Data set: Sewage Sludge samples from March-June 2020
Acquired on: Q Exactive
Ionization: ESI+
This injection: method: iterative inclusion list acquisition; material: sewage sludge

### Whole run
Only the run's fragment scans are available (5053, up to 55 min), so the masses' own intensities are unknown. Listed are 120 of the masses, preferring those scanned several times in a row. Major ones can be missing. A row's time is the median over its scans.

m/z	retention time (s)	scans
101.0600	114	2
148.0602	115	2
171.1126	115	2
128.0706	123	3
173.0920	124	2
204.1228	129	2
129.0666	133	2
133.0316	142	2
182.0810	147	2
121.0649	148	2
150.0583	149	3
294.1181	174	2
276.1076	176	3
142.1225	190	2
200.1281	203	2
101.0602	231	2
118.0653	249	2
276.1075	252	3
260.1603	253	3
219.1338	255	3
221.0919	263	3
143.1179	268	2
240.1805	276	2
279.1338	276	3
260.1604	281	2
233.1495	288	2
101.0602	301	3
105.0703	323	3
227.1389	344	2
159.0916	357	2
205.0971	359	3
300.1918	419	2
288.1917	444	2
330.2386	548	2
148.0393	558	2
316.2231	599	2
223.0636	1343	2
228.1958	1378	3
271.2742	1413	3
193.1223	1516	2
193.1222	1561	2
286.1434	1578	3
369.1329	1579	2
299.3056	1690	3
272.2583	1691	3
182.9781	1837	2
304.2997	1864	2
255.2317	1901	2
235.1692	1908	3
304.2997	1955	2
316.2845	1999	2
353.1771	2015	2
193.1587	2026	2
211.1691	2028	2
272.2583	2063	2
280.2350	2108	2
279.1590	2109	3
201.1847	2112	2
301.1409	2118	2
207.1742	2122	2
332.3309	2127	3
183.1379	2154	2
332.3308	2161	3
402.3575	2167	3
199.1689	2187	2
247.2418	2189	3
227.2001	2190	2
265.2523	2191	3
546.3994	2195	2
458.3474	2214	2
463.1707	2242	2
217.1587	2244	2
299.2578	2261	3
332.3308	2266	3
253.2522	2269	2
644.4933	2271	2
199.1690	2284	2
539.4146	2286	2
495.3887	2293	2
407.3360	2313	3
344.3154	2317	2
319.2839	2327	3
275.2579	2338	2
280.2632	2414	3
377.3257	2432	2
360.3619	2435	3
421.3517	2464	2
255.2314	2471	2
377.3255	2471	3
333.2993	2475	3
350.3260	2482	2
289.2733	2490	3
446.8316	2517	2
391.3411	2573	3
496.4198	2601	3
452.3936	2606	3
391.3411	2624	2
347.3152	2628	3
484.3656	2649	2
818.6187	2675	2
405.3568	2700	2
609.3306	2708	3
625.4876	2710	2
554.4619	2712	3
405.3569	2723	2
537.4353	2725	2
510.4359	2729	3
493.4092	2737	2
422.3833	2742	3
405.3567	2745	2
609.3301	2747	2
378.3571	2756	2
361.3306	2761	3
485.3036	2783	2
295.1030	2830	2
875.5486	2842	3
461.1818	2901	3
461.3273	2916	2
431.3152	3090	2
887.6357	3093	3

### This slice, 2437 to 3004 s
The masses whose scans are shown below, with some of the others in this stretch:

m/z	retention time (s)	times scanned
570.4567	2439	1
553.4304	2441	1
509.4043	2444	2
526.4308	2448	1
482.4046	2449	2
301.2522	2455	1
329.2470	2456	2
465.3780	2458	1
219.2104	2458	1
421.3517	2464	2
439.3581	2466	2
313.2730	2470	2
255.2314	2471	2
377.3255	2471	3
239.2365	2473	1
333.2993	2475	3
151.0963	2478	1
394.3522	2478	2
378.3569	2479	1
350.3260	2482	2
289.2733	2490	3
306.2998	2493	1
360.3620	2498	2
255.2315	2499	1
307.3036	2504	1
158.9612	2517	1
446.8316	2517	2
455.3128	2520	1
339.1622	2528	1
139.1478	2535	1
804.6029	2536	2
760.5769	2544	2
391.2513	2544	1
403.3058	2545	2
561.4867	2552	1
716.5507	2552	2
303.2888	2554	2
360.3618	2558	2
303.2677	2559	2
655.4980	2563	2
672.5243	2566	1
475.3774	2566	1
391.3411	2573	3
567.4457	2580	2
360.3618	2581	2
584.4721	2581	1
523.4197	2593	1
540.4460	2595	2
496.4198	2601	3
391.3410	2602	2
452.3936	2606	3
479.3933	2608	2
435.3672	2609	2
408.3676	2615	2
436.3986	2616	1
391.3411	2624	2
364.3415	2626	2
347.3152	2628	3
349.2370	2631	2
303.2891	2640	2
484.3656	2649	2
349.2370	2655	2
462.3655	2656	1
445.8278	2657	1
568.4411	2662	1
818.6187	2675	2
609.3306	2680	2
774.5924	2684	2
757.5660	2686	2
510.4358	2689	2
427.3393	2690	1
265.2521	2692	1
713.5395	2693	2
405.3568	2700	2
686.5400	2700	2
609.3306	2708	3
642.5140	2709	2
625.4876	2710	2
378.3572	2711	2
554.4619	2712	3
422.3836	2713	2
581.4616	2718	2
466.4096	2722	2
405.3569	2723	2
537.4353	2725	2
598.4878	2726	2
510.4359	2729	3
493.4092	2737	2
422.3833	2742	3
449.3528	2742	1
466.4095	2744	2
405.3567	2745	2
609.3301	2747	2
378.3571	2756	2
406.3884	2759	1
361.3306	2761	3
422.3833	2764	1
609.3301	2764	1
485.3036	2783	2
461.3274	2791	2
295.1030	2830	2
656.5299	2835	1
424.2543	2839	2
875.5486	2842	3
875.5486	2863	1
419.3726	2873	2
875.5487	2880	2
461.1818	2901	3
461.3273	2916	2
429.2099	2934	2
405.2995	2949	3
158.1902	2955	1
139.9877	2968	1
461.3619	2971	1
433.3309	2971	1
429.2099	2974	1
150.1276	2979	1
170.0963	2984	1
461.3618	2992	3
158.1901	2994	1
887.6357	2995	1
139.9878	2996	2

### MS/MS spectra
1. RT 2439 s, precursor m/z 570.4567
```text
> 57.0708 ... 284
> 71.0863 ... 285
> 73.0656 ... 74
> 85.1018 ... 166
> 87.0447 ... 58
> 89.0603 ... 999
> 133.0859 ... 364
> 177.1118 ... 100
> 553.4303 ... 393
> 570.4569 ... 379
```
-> [M+NH4]+ of C29H60O9; a weak lead is CCCCCCCCCCCCCOCCOCCOCCOCCOCCOCCOCCOCCO or something close to it. Class: Organooxygen compounds.
Fragment ions:
m/z 57.0708 C4H9+
m/z 71.0863 C5H11+
m/z 73.0656 C4H9O+
m/z 85.1018 C6H13+
m/z 87.0447 C4H7O2+
m/z 89.0603 C4H9O2+
m/z 133.0859 C6H13O3+
m/z 177.1118 C8H17O4+
m/z 570.4569 precursor

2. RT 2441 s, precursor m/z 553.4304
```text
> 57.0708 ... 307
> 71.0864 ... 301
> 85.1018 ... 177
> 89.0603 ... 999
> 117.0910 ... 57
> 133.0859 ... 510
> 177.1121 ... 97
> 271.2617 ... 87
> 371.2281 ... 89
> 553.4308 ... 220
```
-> Elutes with scan 1, and the two masses fit one molecule, C29H60O9, as [M+NH4]+ there and [M+H]+ here. The ion is then C29H61O9+.
Fragment ions:
m/z 57.0708 C4H9+
m/z 71.0864 C5H11+
m/z 85.1018 C6H13+
m/z 89.0603 C4H9O2+
m/z 117.0910 C6H13O2+
m/z 133.0859 C6H13O3+
m/z 177.1121 C8H17O4+
m/z 371.2281 C16H35O9+
m/z 553.4308 precursor
Candidates for C29H60O9 [M+H]+, with the chance of each:
CCCCCCCCCCCCCOCCOCCOCCOCCOCCOCCOCCOCCO 27%
CCCCCCC(C)CCCCCOCCOCCOCCOCCOCCOCCOCCOCCO (in silico) 3%
other 70%

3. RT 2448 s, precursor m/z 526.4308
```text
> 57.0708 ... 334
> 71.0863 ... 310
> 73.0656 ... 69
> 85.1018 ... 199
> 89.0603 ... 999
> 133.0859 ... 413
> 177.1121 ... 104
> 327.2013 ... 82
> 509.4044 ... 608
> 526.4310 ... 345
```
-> [M+NH4]+ of C27H56O8; a weak lead is CCCCCCCCCCCCCOCCOCCOCCOCCOCCOCCOCCO or something close to it. Class: Organooxygen compounds.
Fragment ions:
m/z 57.0708 C4H9+
m/z 71.0863 C5H11+
m/z 73.0656 C4H9O+
m/z 85.1018 C6H13+
m/z 526.4310 precursor

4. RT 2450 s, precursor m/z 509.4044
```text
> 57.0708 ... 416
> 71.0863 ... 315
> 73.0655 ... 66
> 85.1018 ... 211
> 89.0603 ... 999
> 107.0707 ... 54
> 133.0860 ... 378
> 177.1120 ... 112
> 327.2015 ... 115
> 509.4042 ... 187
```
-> Elutes with scan 3, and the two masses fit one molecule, C27H56O8, as [M+NH4]+ there and [M+H]+ here. The ion is then C27H57O8+.
Fragment ions:
m/z 57.0708 C4H9+
m/z 71.0863 C5H11+
m/z 73.0655 C4H9O+
m/z 85.1018 C6H13+
m/z 107.0707 C4H11O3+
m/z 327.2015 C14H31O8+
m/z 509.4042 precursor

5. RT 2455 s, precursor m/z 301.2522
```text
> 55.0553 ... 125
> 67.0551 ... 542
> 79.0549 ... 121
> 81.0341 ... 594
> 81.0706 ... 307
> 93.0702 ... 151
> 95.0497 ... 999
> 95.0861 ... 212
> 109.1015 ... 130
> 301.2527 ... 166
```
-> Composition C21H33O+; not identified further.
Fragment ions:
m/z 55.0553 C4H7+
m/z 67.0551 C5H7+
m/z 79.0549 C6H7+
m/z 81.0341 C5H5O+
m/z 81.0706 C6H9+
m/z 93.0702 C7H9+
m/z 95.0497 C6H7O+
m/z 95.0861 C7H11+
m/z 109.1015 C8H13+
m/z 301.2527 precursor
Candidates, with the chance of each:
2-[(1E,8Z,11Z)-heptadeca-1,8,11-trienyl]furan, CCCCCC=CCC=CCCCCCC=Cc1ccco1 as [M+H]+ 44%
1,4-Epoxy-16-hydroxyheneicos-1,3,12,14-tetraene, CCCCCC(O)C=CC=CCCCCCCCc1ccco1 as [M+H-H2O]+ 9%
other 47%

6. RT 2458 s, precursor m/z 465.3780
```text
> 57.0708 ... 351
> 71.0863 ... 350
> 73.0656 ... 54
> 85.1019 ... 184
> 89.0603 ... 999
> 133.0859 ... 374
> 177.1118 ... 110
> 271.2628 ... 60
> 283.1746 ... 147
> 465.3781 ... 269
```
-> C25H53O7+; most likely C25H52O7 as [M+H]+. No structure assigned. Class: Organooxygen compounds.
Fragment ions:
m/z 57.0708 C4H9+
m/z 71.0863 C5H11+
m/z 73.0656 C4H9O+
m/z 85.1019 C6H13+
m/z 465.3781 precursor

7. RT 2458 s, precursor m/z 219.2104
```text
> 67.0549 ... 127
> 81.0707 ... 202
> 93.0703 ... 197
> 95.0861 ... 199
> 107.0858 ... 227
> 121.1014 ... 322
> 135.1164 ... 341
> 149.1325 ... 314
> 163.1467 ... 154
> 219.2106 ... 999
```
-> Composition C16H27+; not identified further.
Fragment ions:
m/z 67.0549 C5H7+
m/z 81.0707 C6H9+
m/z 93.0703 C7H9+
m/z 95.0861 C7H11+
m/z 107.0858 C8H11+
m/z 121.1014 C9H13+ loss of C7H14
m/z 135.1164 C10H15+ loss of C6H12
m/z 149.1325 C11H17+ loss of C5H10
m/z 219.2106 precursor

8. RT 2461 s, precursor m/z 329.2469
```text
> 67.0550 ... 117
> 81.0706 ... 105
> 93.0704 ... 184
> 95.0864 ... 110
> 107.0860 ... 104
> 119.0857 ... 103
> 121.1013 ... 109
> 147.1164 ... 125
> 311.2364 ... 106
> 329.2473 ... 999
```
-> Composition C22H33O2+; not identified further.
Fragment ions:
m/z 67.0550 C5H7+
m/z 81.0706 C6H9+
m/z 93.0704 C7H9+
m/z 95.0864 C7H11+
m/z 107.0860 C8H11+
m/z 119.0857 C9H11+
m/z 121.1013 C9H13+
m/z 147.1164 C11H15+
m/z 329.2473 precursor

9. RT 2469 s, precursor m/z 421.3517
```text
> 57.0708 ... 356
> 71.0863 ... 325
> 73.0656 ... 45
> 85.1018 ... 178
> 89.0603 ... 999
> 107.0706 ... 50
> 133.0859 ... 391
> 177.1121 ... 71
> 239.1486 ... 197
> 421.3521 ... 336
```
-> C23H49O6+; most likely C23H48O6 as [M+H]+. No structure assigned. Class: Organooxygen compounds.
Fragment ions:
m/z 57.0708 C4H9+
m/z 71.0863 C5H11+
m/z 73.0656 C4H9O+
m/z 85.1018 C6H13+
m/z 107.0706 C4H11O3+
m/z 421.3521 precursor
Candidates for C23H48O6 [M+H]+, with the chance of each:
2-[2-[2-[2-(2-tridecoxyethoxy)ethoxy]ethoxy]ethoxy]ethanol, CCCCCCCCCCCCCOCCOCCOCCOCCOCCO 48%
other 52%

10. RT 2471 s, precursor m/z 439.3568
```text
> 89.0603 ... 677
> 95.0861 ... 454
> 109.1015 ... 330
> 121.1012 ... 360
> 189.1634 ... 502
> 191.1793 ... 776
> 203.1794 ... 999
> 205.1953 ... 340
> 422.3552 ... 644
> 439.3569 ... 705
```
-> Composition C30H47O2+; not identified further. Class: Prenol lipids.
Fragment ions:
m/z 95.0861 C7H11+
m/z 109.1015 C8H13+
m/z 121.1012 C9H13+
m/z 191.1793 C14H23+
m/z 203.1794 C15H23+
m/z 205.1953 C15H25+
m/z 422.3552 C30H46O+•
m/z 439.3569 precursor

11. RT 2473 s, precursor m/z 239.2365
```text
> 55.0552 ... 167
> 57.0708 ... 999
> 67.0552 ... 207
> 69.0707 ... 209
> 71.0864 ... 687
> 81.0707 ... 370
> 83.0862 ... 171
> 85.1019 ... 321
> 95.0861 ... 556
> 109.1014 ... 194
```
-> Composition C16H31O+; not identified further. Class: Fatty Acyls.
Fragment ions:
m/z 55.0552 C4H7+
m/z 57.0708 C4H9+
m/z 67.0552 C5H7+
m/z 69.0707 C5H9+
m/z 71.0864 C5H11+
m/z 81.0707 C6H9+
m/z 83.0862 C6H11+
m/z 85.1019 C6H13+
m/z 95.0861 C7H11+
m/z 109.1014 C8H13+

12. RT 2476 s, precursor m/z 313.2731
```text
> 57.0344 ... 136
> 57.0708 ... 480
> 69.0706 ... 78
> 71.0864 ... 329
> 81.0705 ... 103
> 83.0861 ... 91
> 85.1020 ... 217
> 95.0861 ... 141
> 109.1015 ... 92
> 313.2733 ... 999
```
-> Likely the lipid MG 16:0 (C19H38O4, [M+H-H2O]+).
Fragment ions:
m/z 57.0344 C3H5O+
m/z 57.0708 C4H9+
m/z 69.0706 C5H9+
m/z 71.0864 C5H11+
m/z 81.0705 C6H9+
m/z 83.0861 C6H11+
m/z 85.1020 C6H13+
m/z 95.0861 C7H11+
m/z 109.1015 C8H13+
m/z 313.2733 precursor

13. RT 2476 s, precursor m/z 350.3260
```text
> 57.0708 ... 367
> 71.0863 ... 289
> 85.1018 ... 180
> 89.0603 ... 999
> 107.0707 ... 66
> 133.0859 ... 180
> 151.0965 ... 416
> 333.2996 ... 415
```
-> [M+NH4]+ of C19H40O4; a weak lead is 2-[2-(2-tridecoxyethoxy)ethoxy]ethanol, CCCCCCCCCCCCCOCCOCCOCCO or something close to it. Class: Organooxygen compounds.
Fragment ions:
m/z 57.0708 C4H9+
m/z 71.0863 C5H11+
m/z 85.1018 C6H13+
m/z 107.0707 C4H11O3+
m/z 151.0965 C6H15O4+

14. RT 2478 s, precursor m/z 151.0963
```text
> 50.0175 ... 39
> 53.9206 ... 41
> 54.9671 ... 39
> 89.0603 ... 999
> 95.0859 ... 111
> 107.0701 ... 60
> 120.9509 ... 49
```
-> [M+H]+ of C6H14O4; a weak lead is Triethylene glycol, OCCOCCOCCO or something close to it. Class: Organooxygen compounds.
Fragment ions:
m/z 89.0603 C4H9O2+ loss of C2H6O2
m/z 107.0701 C4H11O3+ loss of C2H4O
Candidates for C6H14O4 [M+H]+, with the chance of each:
Triethylene glycol, OCCOCCOCCO 45%
other 55%

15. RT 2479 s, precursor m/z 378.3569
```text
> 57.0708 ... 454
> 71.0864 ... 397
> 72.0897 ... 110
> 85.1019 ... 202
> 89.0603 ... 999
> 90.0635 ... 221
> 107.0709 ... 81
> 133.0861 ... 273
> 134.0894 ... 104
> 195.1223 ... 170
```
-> [M+NH4]+ of C21H44O4; a weak lead is 2-[2-(2-pentadecoxyethoxy)ethoxy]ethanol, CCCCCCCCCCCCCCCOCCOCCOCCO or something close to it. Class: Organooxygen compounds.
Fragment ions:
m/z 57.0708 C4H9+
m/z 71.0864 C5H11+
m/z 85.1019 C6H13+
m/z 107.0709 C4H11O3+

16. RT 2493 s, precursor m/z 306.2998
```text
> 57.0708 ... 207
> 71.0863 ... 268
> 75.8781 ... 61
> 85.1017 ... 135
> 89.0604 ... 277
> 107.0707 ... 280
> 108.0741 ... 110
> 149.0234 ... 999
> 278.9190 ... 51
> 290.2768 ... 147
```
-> Composition C17H40NO3+; not identified further. This scan alone may not settle the call.

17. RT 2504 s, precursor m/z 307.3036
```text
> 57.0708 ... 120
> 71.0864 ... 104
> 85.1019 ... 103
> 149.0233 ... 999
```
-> Tentative composition C17H40NO3+. What was isolated is the M+1 isotope of that ion.

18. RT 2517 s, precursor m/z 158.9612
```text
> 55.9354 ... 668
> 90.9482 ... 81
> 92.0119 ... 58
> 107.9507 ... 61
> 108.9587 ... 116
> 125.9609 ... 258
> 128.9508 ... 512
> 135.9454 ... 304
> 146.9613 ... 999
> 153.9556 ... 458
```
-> Likely inorganic or metal-containing ion.

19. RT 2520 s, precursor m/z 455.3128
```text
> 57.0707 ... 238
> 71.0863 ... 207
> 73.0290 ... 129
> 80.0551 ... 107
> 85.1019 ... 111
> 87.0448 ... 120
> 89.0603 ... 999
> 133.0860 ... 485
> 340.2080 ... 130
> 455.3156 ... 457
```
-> [M+Na]+ of C27H44O4; a weak lead is CCCCCCCCCCOC(=O)c1ccccc1C(=O)OCCC(C)CC(C)(C)C or something close to it. Class: Benzene and substituted derivatives. This ion alone may not settle the call.
Fragment ions:
m/z 57.0707 C4H9+
m/z 71.0863 C5H11+
m/z 73.0290 C3H5O2+
m/z 85.1019 C6H13+
m/z 87.0448 C4H7O2+
m/z 455.3156 precursor

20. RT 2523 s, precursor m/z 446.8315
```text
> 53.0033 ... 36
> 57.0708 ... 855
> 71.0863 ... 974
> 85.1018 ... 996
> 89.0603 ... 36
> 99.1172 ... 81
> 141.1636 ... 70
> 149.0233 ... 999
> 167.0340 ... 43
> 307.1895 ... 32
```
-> Fragments with one fitting formula: 99.1172 C7H15+, 85.1018 C6H13+. No confident formula. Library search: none.

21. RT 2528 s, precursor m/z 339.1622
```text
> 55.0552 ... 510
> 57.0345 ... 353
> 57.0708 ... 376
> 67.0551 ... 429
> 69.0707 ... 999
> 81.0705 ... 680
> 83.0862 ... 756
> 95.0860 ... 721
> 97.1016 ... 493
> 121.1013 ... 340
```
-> Tentative formulas, best first: C18H27O4S+ 0.55; C21H24ClN2+ 0.19. The first would be C18H26O4S as [M+H]+. If C18H27O4S+: fragment formulas: 121.1013 C9H13+, 97.1016 C7H13+, 95.0860 C7H11+, 83.0862 C6H11+, 81.0705 C6H9+, 69.0707 C5H9+, 67.0551 C5H7+, 57.0708 C4H9+, 57.0345 C3H5O+, 55.0552 C4H7+. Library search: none.

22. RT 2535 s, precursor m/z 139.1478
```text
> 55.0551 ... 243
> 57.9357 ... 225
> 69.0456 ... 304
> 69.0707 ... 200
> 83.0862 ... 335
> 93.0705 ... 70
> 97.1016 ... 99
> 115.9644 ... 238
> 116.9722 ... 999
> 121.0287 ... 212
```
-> Tentative composition C10H19+. The call may need more than this one scan. Some main peaks are unassigned, so the spectrum may be mixed.

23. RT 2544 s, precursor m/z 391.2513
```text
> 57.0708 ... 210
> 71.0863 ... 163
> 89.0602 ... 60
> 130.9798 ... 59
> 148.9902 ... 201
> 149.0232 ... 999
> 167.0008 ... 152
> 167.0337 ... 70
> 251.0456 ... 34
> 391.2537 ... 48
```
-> Fragments with one fitting formula: 89.0602 C4H9O2+, 71.0863 C5H11+. No confident formula. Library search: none.

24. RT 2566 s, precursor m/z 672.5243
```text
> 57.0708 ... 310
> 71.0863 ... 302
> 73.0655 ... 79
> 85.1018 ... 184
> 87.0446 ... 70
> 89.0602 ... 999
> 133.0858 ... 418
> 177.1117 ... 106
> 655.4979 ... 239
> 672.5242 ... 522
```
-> [M+NH4]+ of C34H70O11; a weak lead is CCCCCCCCCCCCCCOCCOCCOCCOCCOCCOCCOCCOCCOCCOCCO or something close to it. Class: Organooxygen compounds.
Fragment ions:
m/z 57.0708 C4H9+
m/z 71.0863 C5H11+
m/z 73.0655 C4H9O+
m/z 85.1018 C6H13+
m/z 87.0446 C4H7O2+
m/z 89.0602 C4H9O2+
m/z 133.0858 C6H13O3+
m/z 672.5242 precursor

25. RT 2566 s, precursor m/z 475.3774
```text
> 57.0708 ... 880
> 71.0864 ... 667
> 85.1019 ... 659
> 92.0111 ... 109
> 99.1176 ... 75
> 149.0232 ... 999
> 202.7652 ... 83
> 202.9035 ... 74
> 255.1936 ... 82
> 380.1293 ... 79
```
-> C30H51O4+; most likely C30H50O4 as [M+H]+. No structure assigned. Class: Benzene and substituted derivatives.
Fragment ions:
m/z 57.0708 C4H9+
m/z 71.0864 C5H11+
m/z 85.1019 C6H13+
m/z 99.1176 C7H15+
m/z 149.0232 C8H5O3+
Candidates for C30H50O4 [M+H]+, with the chance of each:
bis(9-methyldecyl) benzene-1,2-dicarboxylate, CC(C)CCCCCCCCOC(=O)c1ccccc1C(=O)OCCCCCCCCC(C)C 15%
Diundecyl phthalate, CCCCCCCCCCCOC(=O)c1ccccc1C(=O)OCCCCCCCCCCC 7%
bis(3,7,7-trimethyloctyl) benzene-1,2-dicarboxylate, CC(CCCC(C)(C)C)CCOC(=O)c1ccccc1C(=O)OCCC(C)CCCC(C)(C)C 5%
other 73%

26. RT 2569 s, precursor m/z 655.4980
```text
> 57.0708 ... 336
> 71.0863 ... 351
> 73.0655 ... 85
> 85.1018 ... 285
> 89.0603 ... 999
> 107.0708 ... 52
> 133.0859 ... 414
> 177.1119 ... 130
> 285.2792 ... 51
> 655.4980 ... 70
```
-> Elutes with scan 24, and the two masses fit one molecule, C34H70O11, as [M+NH4]+ there and [M+H]+ here. [M+H]+ of C34H70O11; a weak lead is CCCCCCCCCCCCCCOCCOCCOCCOCCOCCOCCOCCOCCOCCOCCO or something close to it. Class: Organooxygen compounds.
Fragment ions:
m/z 57.0708 C4H9+
m/z 71.0863 C5H11+
m/z 73.0655 C4H9O+
m/z 85.1018 C6H13+
m/z 89.0603 C4H9O2+
m/z 107.0708 C4H11O3+
m/z 133.0859 C6H13O3+
m/z 177.1119 C8H17O4+
m/z 285.2792 C18H37O2+
m/z 655.4980 precursor

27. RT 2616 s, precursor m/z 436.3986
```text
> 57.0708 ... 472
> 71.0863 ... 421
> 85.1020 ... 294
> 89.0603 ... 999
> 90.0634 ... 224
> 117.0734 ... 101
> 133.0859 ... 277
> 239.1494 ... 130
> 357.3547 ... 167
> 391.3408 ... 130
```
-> Fragments with one fitting formula: 133.0859 C6H13O3+, 89.0603 C4H9O2+, 85.1020 C6H13+. No confident formula. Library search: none.

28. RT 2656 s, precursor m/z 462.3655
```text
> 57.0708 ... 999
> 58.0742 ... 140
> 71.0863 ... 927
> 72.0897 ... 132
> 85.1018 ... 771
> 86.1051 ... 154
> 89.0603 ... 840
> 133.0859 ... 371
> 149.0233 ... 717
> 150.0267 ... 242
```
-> C29H49O4+; most likely C29H48O4 as [M+H]+. No structure assigned. Class: Benzene and substituted derivatives. What was isolated is the M+1 isotope of that ion.

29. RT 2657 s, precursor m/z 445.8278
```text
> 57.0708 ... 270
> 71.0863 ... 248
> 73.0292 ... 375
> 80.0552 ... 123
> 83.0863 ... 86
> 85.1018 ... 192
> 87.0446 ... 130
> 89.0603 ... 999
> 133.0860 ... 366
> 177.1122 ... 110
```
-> Fragments with one fitting formula: 133.0860 C6H13O3+, 89.0603 C4H9O2+, 87.0446 C4H7O2+, 85.1018 C6H13+, 83.0863 C6H11+, 73.0292 C3H5O2+. No confident formula. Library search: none.

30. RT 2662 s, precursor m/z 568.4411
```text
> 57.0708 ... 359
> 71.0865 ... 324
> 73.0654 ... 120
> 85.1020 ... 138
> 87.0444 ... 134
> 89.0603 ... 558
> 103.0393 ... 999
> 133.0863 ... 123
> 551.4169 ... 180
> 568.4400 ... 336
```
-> [M+NH4]+ of C29H58O9; a weak lead is CCCCCCCCCCCCCCCOCCOCCOCCOCCOCCOCCOCC(=O)O or something close to it. Class: Carboxylic acids and derivatives.
Fragment ions:
m/z 57.0708 C4H9+
m/z 71.0865 C5H11+
m/z 73.0654 C4H9O+
m/z 85.1020 C6H13+
m/z 87.0444 C4H7O2+
m/z 89.0603 C4H9O2+
m/z 103.0393 C4H7O3+
m/z 133.0863 C6H13O3+
m/z 551.4169 C29H59O9+ loss of NH3
m/z 568.4400 precursor

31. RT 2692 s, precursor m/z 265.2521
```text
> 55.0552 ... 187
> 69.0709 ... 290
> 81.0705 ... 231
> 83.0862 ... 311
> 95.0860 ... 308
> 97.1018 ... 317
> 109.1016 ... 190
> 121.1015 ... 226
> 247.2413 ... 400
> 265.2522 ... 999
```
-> Composition C18H33O+; not identified further. Class: Fatty Acyls.
Fragment ions:
m/z 55.0552 C4H7+
m/z 69.0709 C5H9+
m/z 81.0705 C6H9+
m/z 83.0862 C6H11+
m/z 95.0860 C7H11+
m/z 97.1018 C7H13+
m/z 109.1016 C8H13+
m/z 121.1015 C9H13+
m/z 265.2522 precursor

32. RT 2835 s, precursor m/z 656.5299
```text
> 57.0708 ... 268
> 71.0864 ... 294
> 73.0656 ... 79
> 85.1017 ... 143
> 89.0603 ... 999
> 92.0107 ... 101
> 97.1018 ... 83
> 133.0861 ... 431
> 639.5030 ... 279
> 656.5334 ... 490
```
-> [M+NH4]+ of C34H70O10; a weak lead is CCCCCCCCCCCCCCCCOCCOCCOCCOCCOCCOCCOCCOCCOCCO or something close to it. Class: Organooxygen compounds.
Fragment ions:
m/z 57.0708 C4H9+
m/z 71.0864 C5H11+
m/z 73.0656 C4H9O+
m/z 85.1017 C6H13+
m/z 97.1018 C7H13+
m/z 656.5334 precursor

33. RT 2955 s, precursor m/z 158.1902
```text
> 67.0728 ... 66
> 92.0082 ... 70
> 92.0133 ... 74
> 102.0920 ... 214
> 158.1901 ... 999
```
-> Tentative composition C10H24N+.

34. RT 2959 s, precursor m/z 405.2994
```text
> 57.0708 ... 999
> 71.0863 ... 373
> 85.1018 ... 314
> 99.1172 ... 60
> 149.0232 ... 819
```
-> C25H41O4+; most likely C25H40O4 as [M+H]+. No structure assigned. Class: Benzene and substituted derivatives.
Fragment ions:
m/z 57.0708 C4H9+
m/z 71.0863 C5H11+
m/z 85.1018 C6H13+
m/z 99.1172 C7H15+
m/z 149.0232 C8H5O3+
Candidates for C25H40O4 [M+H]+, with the chance of each:
1-O-heptyl 2-O-(8-methylnonyl) benzene-1,2-dicarboxylate, CCCCCCCOC(=O)c1ccccc1C(=O)OCCCCCCCC(C)C 20%
CC(C)CCCCCCCOC(=O)c1ccccc1C(=O)OCCCCC(C)C (in silico) 10%
CC(C)CCCCCCOC(=O)c1ccccc1C(=O)OCCCCCC(C)C 5%
CCCCCCCCCCOC(=O)c1ccccc1C(=O)OC(C(C)C)C(C)C 4%
other 61%

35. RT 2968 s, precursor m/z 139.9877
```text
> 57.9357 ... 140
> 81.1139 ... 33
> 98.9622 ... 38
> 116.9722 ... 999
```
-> Likely inorganic or metal-containing ion.

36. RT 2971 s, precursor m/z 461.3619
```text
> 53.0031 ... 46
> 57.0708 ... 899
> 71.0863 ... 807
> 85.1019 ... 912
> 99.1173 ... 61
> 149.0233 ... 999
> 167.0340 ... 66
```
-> [M+H]+ of C29H48O4; a weak lead is CC(C)CCCCCCCCOC(=O)c1ccccc1C(=O)OCCCCCCCC(C)C or something close to it. Class: Benzene and substituted derivatives.
Fragment ions:
m/z 53.0031 C3HO+
m/z 57.0708 C4H9+
m/z 71.0863 C5H11+
m/z 85.1019 C6H13+
m/z 99.1173 C7H15+
m/z 149.0233 C8H5O3+
m/z 167.0340 C8H7O4+
Candidates for C29H48O4 [M+H]+, with the chance of each:
CC(C)CCCCCCCCOC(=O)c1ccccc1C(=O)OCCCCCCCC(C)C 16%
1-O-decyl 2-O-undecyl benzene-1,2-dicarboxylate, CCCCCCCCCCCOC(=O)c1ccccc1C(=O)OCCCCCCCCCC 8%
CC(C)CCCCCCCCCCOC(=O)c1ccccc1C(=O)OCCCCCC(C)C 5%
1-O-decyl 2-O-(9-methyldecyl) benzene-1,2-dicarboxylate, CCCCCCCCCCOC(=O)c1ccccc1C(=O)OCCCCCCCCC(C)C 4%
2-O-(8-methylnonyl) 1-O-undecyl benzene-1,2-dicarboxylate, CCCCCCCCCCCOC(=O)c1ccccc1C(=O)OCCCCCCCC(C)C 3%
other 64%

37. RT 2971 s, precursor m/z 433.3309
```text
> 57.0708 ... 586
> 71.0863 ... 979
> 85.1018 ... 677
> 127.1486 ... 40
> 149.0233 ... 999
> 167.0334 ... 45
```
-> C27H45O4+; most likely C27H44O4 as [M+H]+. No structure assigned. Class: Benzene and substituted derivatives.
Fragment ions:
m/z 57.0708 C4H9+
m/z 71.0863 C5H11+
m/z 85.1018 C6H13+
m/z 149.0233 C8H5O3+
Candidates for C27H44O4 [M+H]+, with the chance of each:
CC(C)CCCCCCCOC(=O)c1ccccc1C(=O)OCCCCCCC(C)C 14%
2-O-decyl 1-O-nonyl benzene-1,2-dicarboxylate, CCCCCCCCCCOC(=O)c1ccccc1C(=O)OCCCCCCCCC 9%
other 77%

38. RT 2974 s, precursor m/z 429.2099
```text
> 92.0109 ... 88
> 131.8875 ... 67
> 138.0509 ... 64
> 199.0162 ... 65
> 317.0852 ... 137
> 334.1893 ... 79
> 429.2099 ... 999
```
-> C20H38NaO4S2+; most likely C20H38O4S2 as [M+Na]+. No structure assigned. This ion alone may not settle the call.
Fragment ions:
m/z 138.0509 C8H10S+•
m/z 317.0852 C12H22NaO4S2+
m/z 429.2099 precursor

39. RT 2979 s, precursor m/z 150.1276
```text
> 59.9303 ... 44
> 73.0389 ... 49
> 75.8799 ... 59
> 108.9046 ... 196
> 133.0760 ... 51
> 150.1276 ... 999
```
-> Tentative composition C10H16N+.

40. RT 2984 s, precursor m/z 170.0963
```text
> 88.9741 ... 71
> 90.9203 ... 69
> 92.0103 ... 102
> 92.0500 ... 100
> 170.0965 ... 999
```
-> Tentative composition C12H12N+.

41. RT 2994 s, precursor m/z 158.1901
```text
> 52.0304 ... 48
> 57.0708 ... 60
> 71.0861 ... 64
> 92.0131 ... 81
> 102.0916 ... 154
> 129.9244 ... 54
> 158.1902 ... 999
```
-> Composition C10H24N+; not identified further.

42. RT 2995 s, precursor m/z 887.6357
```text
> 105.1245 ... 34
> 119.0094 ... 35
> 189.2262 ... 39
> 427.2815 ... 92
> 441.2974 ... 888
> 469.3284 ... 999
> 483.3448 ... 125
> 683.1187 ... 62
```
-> Composition C54H88NaO8+; not identified further. This ion alone may not settle the call.

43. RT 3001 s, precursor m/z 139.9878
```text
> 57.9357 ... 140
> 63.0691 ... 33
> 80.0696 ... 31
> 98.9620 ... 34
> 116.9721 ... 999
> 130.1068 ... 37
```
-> Likely inorganic or metal-containing ion.

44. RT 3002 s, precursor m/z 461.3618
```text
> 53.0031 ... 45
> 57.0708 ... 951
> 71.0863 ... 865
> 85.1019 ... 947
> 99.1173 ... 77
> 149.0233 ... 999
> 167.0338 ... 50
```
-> [M+H]+ of C29H48O4; a weak lead is CC(C)CCCCCCCCOC(=O)c1ccccc1C(=O)OCCCCCCCC(C)C or something close to it. Class: Benzene and substituted derivatives.
Fragment ions:
m/z 53.0031 C3HO+
m/z 57.0708 C4H9+
m/z 71.0863 C5H11+
m/z 85.1019 C6H13+
m/z 99.1173 C7H15+
m/z 149.0233 C8H5O3+
m/z 167.0338 C8H7O4+
Candidates for C29H48O4 [M+H]+, with the chance of each:
CC(C)CCCCCCCCOC(=O)c1ccccc1C(=O)OCCCCCCCC(C)C 16%
1-O-decyl 2-O-undecyl benzene-1,2-dicarboxylate, CCCCCCCCCCCOC(=O)c1ccccc1C(=O)OCCCCCCCCCC 8%
CC(C)CCCCCCCCCCOC(=O)c1ccccc1C(=O)OCCCCCC(C)C 5%
1-O-decyl 2-O-(9-methyldecyl) benzene-1,2-dicarboxylate, CCCCCCCCCCOC(=O)c1ccccc1C(=O)OCCCCCCCCC(C)C 4%
2-O-(8-methylnonyl) 1-O-undecyl benzene-1,2-dicarboxylate, CCCCCCCCCCCOC(=O)c1ccccc1C(=O)OCCCCCCCC(C)C 3%
other 64%

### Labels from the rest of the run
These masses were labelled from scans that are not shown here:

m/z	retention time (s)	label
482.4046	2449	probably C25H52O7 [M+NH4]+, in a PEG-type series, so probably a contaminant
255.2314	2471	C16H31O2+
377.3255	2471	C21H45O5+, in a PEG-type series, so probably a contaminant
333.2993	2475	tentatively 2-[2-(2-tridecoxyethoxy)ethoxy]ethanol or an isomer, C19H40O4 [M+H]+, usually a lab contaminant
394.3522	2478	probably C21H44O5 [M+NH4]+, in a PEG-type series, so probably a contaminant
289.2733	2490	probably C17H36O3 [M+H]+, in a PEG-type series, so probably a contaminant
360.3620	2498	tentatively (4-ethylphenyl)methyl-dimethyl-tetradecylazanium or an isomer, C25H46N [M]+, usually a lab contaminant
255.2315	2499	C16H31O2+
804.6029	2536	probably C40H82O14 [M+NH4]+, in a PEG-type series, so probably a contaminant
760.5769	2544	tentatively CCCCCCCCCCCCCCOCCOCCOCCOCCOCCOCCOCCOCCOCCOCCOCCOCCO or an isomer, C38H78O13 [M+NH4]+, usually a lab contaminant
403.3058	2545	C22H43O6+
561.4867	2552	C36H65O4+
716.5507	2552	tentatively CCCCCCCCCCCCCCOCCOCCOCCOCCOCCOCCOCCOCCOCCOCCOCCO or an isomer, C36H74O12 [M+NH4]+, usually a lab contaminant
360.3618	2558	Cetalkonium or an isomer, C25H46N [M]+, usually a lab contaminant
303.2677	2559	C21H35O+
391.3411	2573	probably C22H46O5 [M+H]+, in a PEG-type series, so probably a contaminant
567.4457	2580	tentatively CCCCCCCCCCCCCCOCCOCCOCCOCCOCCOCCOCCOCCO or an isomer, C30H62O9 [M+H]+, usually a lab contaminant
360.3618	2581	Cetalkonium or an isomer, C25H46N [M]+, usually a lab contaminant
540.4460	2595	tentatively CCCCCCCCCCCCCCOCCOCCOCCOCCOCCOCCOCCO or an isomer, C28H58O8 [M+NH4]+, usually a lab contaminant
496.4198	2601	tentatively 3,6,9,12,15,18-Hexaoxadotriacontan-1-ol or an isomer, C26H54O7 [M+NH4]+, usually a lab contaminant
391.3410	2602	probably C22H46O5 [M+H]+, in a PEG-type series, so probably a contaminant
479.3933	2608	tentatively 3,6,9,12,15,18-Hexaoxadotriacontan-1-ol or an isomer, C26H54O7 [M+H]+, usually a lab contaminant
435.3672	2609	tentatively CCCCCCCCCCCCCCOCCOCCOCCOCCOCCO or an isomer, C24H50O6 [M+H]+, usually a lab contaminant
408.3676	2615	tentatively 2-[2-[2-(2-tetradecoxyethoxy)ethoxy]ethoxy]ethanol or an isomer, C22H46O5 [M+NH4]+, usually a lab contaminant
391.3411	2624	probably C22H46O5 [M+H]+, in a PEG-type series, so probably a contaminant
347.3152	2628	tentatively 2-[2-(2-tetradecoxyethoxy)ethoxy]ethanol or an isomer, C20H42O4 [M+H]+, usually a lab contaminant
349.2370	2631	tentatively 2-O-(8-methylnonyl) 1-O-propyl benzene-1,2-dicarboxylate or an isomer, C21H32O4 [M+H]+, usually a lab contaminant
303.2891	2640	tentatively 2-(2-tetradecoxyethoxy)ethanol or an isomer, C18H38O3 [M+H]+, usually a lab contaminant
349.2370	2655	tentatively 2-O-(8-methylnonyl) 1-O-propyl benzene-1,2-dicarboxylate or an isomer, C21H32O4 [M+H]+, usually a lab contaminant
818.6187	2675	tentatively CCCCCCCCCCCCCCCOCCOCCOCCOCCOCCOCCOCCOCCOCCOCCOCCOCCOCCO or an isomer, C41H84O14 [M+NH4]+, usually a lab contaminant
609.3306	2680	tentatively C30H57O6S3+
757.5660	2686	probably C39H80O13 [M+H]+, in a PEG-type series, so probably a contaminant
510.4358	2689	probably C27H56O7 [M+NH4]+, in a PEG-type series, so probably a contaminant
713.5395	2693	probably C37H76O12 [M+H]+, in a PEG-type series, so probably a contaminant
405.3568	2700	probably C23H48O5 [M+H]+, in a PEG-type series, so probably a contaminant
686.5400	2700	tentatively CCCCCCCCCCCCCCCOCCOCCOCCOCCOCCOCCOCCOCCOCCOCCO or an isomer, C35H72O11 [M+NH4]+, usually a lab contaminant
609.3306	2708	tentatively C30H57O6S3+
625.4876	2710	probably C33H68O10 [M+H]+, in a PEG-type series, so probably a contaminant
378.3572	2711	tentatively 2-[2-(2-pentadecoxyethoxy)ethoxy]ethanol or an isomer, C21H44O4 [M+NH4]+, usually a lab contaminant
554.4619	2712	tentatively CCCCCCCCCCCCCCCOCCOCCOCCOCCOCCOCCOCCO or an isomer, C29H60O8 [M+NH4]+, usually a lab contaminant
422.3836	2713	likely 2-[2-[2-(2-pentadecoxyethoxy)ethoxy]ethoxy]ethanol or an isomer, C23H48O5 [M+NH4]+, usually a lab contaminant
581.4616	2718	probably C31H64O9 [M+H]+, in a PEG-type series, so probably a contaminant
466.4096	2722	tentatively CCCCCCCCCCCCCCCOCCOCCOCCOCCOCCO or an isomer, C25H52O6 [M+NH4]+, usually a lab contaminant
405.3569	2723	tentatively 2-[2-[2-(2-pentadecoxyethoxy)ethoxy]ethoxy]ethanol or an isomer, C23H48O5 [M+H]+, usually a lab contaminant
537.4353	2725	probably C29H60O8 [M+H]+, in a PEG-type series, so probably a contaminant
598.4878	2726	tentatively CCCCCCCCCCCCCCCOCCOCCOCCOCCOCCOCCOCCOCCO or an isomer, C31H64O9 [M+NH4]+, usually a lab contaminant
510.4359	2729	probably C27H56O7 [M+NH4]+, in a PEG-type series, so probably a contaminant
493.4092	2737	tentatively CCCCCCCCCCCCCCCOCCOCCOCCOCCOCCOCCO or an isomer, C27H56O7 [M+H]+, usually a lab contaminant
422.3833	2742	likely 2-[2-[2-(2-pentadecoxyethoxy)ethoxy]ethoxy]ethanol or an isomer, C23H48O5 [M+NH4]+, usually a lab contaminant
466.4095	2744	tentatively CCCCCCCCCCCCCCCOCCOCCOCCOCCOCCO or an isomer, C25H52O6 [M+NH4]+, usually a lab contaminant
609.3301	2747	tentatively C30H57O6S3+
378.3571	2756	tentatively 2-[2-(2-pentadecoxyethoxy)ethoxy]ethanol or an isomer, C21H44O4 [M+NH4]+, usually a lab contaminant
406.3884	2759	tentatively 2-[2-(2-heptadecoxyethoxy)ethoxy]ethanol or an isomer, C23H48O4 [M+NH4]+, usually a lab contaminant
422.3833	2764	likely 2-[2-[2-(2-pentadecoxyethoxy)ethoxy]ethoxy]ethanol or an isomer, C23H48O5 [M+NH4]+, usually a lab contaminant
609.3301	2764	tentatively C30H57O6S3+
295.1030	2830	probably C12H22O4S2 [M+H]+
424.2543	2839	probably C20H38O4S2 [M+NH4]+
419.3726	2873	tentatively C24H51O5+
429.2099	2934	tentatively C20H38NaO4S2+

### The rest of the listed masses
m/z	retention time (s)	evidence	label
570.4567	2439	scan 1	tentatively CCCCCCCCCCCCCOCCOCCOCCOCCOCCOCCOCCOCCO or an isomer, C29H60O9 [M+NH4]+, usually a lab contaminant
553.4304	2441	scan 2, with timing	probably [M+H]+ of the molecule that gives 570.4567 (tentatively CCCCCCCCCCCCCOCCOCCOCCOCCOCCOCCOCCOCCO or an isomer), usually a lab contaminant
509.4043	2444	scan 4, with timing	probably [M+H]+ of the molecule that gives 526.4308 (tentatively CCCCCCCCCCCCCOCCOCCOCCOCCOCCOCCOCCO or an isomer), usually a lab contaminant
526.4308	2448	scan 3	tentatively CCCCCCCCCCCCCOCCOCCOCCOCCOCCOCCOCCO or an isomer, C27H56O8 [M+NH4]+, usually a lab contaminant
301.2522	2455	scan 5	C21H33O+
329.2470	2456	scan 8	C22H33O2+
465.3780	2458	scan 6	probably C25H52O7 [M+H]+, in a PEG-type series, so probably a contaminant
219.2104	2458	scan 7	C16H27+
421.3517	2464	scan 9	probably C23H48O6 [M+H]+, in a PEG-type series, so probably a contaminant
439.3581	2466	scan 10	C30H47O2+
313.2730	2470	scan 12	likely MG 16:0, C19H38O4 [M+H-H2O]+
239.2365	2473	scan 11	C16H31O+
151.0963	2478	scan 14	tentatively Triethylene glycol or an isomer, C6H14O4 [M+H]+, usually a lab contaminant
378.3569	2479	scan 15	tentatively 2-[2-(2-pentadecoxyethoxy)ethoxy]ethanol or an isomer, C21H44O4 [M+NH4]+, usually a lab contaminant
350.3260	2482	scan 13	tentatively 2-[2-(2-tridecoxyethoxy)ethoxy]ethanol or an isomer, C19H40O4 [M+NH4]+, usually a lab contaminant
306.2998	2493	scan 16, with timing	probably [M+NH4]+ of the molecule that gives 289.2733 (C17H36O3), in a PEG-type series, so probably a contaminant
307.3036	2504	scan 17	perhaps an isotope peak of C17H40NO3+
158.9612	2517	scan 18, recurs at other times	probably an inorganic or metal-containing ion (perhaps background, or a peak's tail)
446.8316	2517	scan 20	unlabelled
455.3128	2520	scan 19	tentatively CCCCCCCCCCOC(=O)c1ccccc1C(=O)OCCC(C)CC(C)(C)C or an isomer, C27H44O4 [M+Na]+, usually a lab contaminant
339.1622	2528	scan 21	unlabelled
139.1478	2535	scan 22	tentatively C10H19+ (the spectrum may be mixed)
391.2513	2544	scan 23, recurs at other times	unlabelled (perhaps background, or a peak's tail)
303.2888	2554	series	likely an ethoxylated polymer, in a series with steps of C2H4O
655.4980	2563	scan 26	tentatively CCCCCCCCCCCCCCOCCOCCOCCOCCOCCOCCOCCOCCOCCOCCO or an isomer, C34H70O11 [M+H]+, usually a lab contaminant
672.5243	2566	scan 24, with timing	probably [M+NH4]+ of the molecule that gives 655.4980 (C34H70O11), usually a lab contaminant
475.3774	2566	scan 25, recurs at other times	probably C30H50O4 [M+H]+ (perhaps background, or a peak's tail)
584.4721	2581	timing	probably [M+NH4]+ of the molecule that gives 567.4457 (tentatively CCCCCCCCCCCCCCOCCOCCOCCOCCOCCOCCOCCOCCO or an isomer), usually a lab contaminant
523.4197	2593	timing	probably [M+H]+ of the molecule that gives 540.4460 (tentatively CCCCCCCCCCCCCCOCCOCCOCCOCCOCCOCCOCCO or an isomer), usually a lab contaminant
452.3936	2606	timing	probably [M+NH4]+ of the molecule that gives 435.3672 (tentatively CCCCCCCCCCCCCCOCCOCCOCCOCCOCCO or an isomer), usually a lab contaminant
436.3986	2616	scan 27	unlabelled
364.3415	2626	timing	probably [M+NH4]+ of the molecule that gives 347.3152 (tentatively 2-[2-(2-tetradecoxyethoxy)ethoxy]ethanol or an isomer), usually a lab contaminant
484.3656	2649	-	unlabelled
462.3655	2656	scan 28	perhaps an isotope peak of C29H49O4+
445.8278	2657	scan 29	unlabelled
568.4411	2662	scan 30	tentatively CCCCCCCCCCCCCCCOCCOCCOCCOCCOCCOCCOCC(=O)O or an isomer, C29H58O9 [M+NH4]+, usually a lab contaminant
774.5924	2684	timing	probably [M+NH4]+ of the molecule that gives 757.5660 (C39H80O13), in a PEG-type series, so probably a contaminant
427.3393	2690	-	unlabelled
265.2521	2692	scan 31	C18H33O+
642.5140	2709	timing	probably [M+NH4]+ of the molecule that gives 625.4876 (C33H68O10), in a PEG-type series, so probably a contaminant
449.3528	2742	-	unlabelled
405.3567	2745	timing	probably [M+H]+ of the molecule that gives 422.3833 (C23H48O5), usually a lab contaminant
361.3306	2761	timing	probably [M+H]+ of the molecule that gives 378.3571 (tentatively 2-[2-(2-pentadecoxyethoxy)ethoxy]ethanol or an isomer), usually a lab contaminant
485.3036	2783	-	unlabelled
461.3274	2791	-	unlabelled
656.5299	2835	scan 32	tentatively CCCCCCCCCCCCCCCCOCCOCCOCCOCCOCCOCCOCCOCCOCCO or an isomer, C34H70O10 [M+NH4]+, usually a lab contaminant
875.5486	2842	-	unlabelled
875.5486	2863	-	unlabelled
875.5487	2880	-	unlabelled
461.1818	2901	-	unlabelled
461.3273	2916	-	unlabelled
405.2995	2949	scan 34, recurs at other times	probably C25H40O4 [M+H]+ (perhaps background, or a peak's tail)
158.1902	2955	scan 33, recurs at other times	tentatively C10H24N+ (perhaps background, or a peak's tail)
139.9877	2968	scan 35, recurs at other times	probably an inorganic or metal-containing ion (perhaps background, or a peak's tail)
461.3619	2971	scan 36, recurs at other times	tentatively CC(C)CCCCCCCCOC(=O)c1ccccc1C(=O)OCCCCCCCC(C)C or an isomer, C29H48O4 [M+H]+, usually a lab contaminant (perhaps background, or a peak's tail)
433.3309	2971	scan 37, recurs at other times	probably C27H44O4 [M+H]+ (perhaps background, or a peak's tail)
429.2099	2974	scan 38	probably C20H38O4S2 [M+Na]+
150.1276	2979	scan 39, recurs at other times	tentatively C10H16N+ (perhaps background, or a peak's tail)
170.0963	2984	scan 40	tentatively C12H12N+
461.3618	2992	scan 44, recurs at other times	tentatively CC(C)CCCCCCCCOC(=O)c1ccccc1C(=O)OCCCCCCCC(C)C or an isomer, C29H48O4 [M+H]+, usually a lab contaminant (perhaps background, or a peak's tail)
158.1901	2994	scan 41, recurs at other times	probably C10H24N+ (perhaps background, or a peak's tail)
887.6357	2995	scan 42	probably C54H88NaO8+
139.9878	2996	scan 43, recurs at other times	probably an inorganic or metal-containing ion (perhaps background, or a peak's tail)

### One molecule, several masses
- At 2439 s, 2 masses probably come from one molecule, tentatively CCCCCCCCCCCCCOCCOCCOCCOCCOCCOCCOCCOCCO or an isomer (C29H60O9), usually a lab contaminant: 570.4567 [M+NH4]+ and 553.4304 [M+H]+.
- At 2448 s, 2 masses probably come from one molecule, tentatively CCCCCCCCCCCCCOCCOCCOCCOCCOCCOCCOCCO or an isomer (C27H56O8), usually a lab contaminant: 526.4308 [M+NH4]+ and 509.4043 [M+H]+.
- At 2490 s, 2 masses probably come from one molecule, C17H36O3, in a PEG-type series, so probably a contaminant: 289.2733 [M+H]+ and 306.2998 [M+NH4]+.
- At 2563 s, 2 masses probably come from one molecule, tentatively CCCCCCCCCCCCCCOCCOCCOCCOCCOCCOCCOCCOCCOCCOCCO or an isomer (C34H70O11), usually a lab contaminant: 655.4980 [M+H]+ and 672.5243 [M+NH4]+.
- At 2580 s, 2 masses probably come from one molecule, tentatively CCCCCCCCCCCCCCOCCOCCOCCOCCOCCOCCOCCOCCO or an isomer (C30H62O9), usually a lab contaminant: 567.4457 [M+H]+ and 584.4721 [M+NH4]+.
- At 2595 s, 2 masses probably come from one molecule, tentatively CCCCCCCCCCCCCCOCCOCCOCCOCCOCCOCCOCCO or an isomer (C28H58O8), usually a lab contaminant: 540.4460 [M+NH4]+ and 523.4197 [M+H]+.
- At 2609 s, 2 masses probably come from one molecule, tentatively CCCCCCCCCCCCCCOCCOCCOCCOCCOCCO or an isomer (C24H50O6), usually a lab contaminant: 435.3672 [M+H]+ and 452.3936 [M+NH4]+.
- At 2628 s, 2 masses probably come from one molecule, tentatively 2-[2-(2-tetradecoxyethoxy)ethoxy]ethanol or an isomer (C20H42O4), usually a lab contaminant: 347.3152 [M+H]+ and 364.3415 [M+NH4]+.
- At 2686 s, 2 masses probably come from one molecule, C39H80O13, in a PEG-type series, so probably a contaminant: 757.5660 [M+H]+ and 774.5924 [M+NH4]+.
- At 2710 s, 2 masses probably come from one molecule, C33H68O10, in a PEG-type series, so probably a contaminant: 625.4876 [M+H]+ and 642.5140 [M+NH4]+.
- At 2742 s, 2 masses probably come from one molecule, likely 2-[2-[2-(2-pentadecoxyethoxy)ethoxy]ethoxy]ethanol or an isomer (C23H48O5), usually a lab contaminant: 422.3833 [M+NH4]+ and 405.3567 [M+H]+.
- At 2756 s, 2 masses probably come from one molecule, tentatively 2-[2-(2-pentadecoxyethoxy)ethoxy]ethanol or an isomer (C21H44O4), usually a lab contaminant: 378.3571 [M+NH4]+ and 361.3306 [M+H]+.